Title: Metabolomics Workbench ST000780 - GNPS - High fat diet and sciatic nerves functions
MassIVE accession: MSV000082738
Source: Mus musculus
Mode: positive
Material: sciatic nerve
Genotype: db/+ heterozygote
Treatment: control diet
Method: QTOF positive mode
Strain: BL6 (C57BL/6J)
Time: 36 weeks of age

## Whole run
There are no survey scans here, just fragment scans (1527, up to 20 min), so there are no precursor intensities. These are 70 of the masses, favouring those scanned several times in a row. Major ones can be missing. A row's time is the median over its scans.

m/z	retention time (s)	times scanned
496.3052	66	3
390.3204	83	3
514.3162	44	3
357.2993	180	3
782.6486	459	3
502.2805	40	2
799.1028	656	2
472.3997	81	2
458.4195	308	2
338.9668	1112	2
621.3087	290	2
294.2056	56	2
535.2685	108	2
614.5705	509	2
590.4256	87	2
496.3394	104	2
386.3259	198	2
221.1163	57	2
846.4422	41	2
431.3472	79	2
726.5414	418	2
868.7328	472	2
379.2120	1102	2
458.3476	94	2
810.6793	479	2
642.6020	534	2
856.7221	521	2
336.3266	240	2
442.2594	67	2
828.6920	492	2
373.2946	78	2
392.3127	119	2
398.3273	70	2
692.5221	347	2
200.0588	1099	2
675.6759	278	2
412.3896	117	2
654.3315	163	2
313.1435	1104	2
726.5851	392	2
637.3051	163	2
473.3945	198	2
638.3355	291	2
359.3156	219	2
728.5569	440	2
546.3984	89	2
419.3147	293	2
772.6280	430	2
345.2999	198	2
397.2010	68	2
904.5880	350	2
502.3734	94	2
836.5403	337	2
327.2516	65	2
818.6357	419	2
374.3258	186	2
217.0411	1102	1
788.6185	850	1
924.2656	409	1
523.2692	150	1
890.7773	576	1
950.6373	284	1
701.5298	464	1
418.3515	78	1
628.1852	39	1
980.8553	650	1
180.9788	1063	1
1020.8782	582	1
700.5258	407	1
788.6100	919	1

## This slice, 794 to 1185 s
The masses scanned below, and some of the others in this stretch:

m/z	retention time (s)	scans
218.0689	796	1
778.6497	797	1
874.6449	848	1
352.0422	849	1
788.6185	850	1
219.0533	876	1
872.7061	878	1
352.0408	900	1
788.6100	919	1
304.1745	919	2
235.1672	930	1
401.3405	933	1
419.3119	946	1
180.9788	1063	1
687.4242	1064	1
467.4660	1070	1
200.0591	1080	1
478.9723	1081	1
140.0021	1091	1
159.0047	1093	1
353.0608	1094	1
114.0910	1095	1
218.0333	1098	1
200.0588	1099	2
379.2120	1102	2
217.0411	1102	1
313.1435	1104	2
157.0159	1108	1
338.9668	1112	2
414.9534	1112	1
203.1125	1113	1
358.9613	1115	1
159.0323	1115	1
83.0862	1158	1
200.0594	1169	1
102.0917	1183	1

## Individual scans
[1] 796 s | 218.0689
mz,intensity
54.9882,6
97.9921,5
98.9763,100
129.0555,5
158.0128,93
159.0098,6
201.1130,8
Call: Reads as calcium adduct ion (CaC7H16NO4+).

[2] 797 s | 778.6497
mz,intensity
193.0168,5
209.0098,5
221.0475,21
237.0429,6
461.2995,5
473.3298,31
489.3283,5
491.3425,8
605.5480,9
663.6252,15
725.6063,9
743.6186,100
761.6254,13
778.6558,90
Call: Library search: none. No confident formula. Losses from the precursor: NH3 to 761.6254, H2O + NH3 to 743.6186.

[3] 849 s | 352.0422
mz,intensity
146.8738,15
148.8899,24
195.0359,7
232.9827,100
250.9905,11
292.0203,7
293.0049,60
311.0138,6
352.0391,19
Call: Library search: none. Formula candidates: C14H14N3O4S2+, score 0.11.

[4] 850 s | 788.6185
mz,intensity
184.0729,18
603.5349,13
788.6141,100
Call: Probably PC 36:1, C44H86NO8P, as [M+H]+.
Peak formulas, by exact mass: m/z 184.0729 C5H15NO4P+; m/z 603.5349 C39H71O4+; m/z 788.6141 precursor

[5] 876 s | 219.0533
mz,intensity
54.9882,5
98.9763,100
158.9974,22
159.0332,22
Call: Likely metal adduct ion.

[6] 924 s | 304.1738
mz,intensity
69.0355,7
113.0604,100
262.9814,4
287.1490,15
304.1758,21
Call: [M+NH4]+ of C14H22O6; a weak lead is C=C(C)C(=O)OCCOCCOCCOC(=O)C(=C)C or something close to it.
Peak formulas, by exact mass: m/z 113.0604 C6H9O2+; m/z 287.1490 C14H23O6+ loss of NH3; m/z 304.1758 precursor
Possible structures for C14H22O6 [M+NH4]+ (probability): C=C(C)C(=O)OCCOCCOCCOC(=O)C(=C)C 47%; not listed 53%

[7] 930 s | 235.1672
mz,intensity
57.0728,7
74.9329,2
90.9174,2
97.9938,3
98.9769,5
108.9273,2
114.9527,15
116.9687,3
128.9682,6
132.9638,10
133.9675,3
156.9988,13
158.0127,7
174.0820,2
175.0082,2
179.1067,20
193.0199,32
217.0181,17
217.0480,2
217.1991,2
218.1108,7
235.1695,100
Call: Ion C15H23O2+, likely [M+H]+ of C15H22O2; structure open.

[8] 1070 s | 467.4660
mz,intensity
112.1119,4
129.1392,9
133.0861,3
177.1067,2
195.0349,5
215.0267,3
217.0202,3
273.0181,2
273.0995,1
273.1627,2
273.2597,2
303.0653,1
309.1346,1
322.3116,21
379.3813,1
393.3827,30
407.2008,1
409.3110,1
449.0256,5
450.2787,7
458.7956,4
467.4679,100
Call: Probably FA 18:1 amide of spermine, C28H58N4O, as [M+H]+.
Peak formulas, by exact mass: m/z 112.1119 C7H14N+; m/z 129.1392 C7H17N2+; m/z 322.3116 C21H40NO+; m/z 379.3813 C23H47N4+ loss of C5H12O; m/z 393.3827 C25H49N2O+ loss of C3H10N2; m/z 467.4679 precursor

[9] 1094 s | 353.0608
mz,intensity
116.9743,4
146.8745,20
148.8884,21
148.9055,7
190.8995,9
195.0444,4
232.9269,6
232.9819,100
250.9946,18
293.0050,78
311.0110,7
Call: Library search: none. Formula candidates: C14H13N2O9+, score 0.38; C15H17N2O4S2+, score 0.27.

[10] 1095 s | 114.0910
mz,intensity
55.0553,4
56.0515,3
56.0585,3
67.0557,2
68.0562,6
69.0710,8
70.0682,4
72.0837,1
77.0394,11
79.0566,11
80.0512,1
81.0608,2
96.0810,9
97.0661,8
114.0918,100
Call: Likely Caprolactam, OC1=NCCCCC1 (C6H11NO, [M+H]+).

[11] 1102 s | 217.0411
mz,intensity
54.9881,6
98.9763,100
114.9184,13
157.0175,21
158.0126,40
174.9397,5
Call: Reads as iron adduct ion (FeC10H13N2+).

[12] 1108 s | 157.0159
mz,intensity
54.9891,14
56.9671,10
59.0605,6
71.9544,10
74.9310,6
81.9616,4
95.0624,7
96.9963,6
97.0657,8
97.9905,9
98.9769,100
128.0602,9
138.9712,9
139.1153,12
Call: Likely inorganic or metal-containing ion.

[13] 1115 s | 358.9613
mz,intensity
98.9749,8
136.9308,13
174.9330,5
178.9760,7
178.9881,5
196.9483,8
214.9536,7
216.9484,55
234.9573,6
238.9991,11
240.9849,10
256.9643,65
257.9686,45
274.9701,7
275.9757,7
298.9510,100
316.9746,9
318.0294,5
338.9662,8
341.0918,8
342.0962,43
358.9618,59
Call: Likely inorganic or metal-containing ion.

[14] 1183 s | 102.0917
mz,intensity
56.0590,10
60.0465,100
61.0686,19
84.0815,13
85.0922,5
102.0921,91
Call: Best ion formula, uncertain: C5H12NO+. Some main peaks are unassigned, so the spectrum may be mixed.

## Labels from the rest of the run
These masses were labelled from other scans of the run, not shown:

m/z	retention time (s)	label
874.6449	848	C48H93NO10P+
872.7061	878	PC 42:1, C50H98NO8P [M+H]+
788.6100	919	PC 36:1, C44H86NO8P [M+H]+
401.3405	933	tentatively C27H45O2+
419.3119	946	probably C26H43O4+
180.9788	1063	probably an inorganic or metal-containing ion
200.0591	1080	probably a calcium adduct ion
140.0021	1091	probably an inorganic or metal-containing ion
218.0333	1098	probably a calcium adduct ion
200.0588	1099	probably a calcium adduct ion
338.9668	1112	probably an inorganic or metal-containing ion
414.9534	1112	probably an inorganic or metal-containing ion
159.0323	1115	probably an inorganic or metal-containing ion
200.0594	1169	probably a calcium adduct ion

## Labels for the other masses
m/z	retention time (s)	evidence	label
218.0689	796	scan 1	probably a calcium adduct ion
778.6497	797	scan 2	unassigned
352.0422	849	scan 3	unassigned
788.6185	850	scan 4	likely PC 36:1, C44H86NO8P [M+H]+
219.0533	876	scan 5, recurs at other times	probably a metal adduct ion (perhaps background, or a peak's tail)
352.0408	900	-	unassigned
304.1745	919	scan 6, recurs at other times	tentatively C=C(C)C(=O)OCCOCCOCCOC(=O)C(=C)C or an isomer, C14H22O6 [M+NH4]+, usually a lab contaminant (perhaps background, or a peak's tail)
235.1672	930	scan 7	probably C15H22O2 [M+H]+
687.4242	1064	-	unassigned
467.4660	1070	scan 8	likely FA 18:1 amide of spermine, C28H58N4O [M+H]+
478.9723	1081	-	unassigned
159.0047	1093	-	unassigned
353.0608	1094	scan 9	unassigned
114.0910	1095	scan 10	likely Caprolactam, C6H11NO [M+H]+, usually a lab contaminant
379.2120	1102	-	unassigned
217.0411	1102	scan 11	probably an iron adduct ion
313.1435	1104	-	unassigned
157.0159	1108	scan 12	probably an inorganic or metal-containing ion
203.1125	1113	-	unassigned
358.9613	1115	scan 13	probably an inorganic or metal-containing ion
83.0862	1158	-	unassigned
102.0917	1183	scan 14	tentatively C5H12NO+ (the spectrum may be mixed)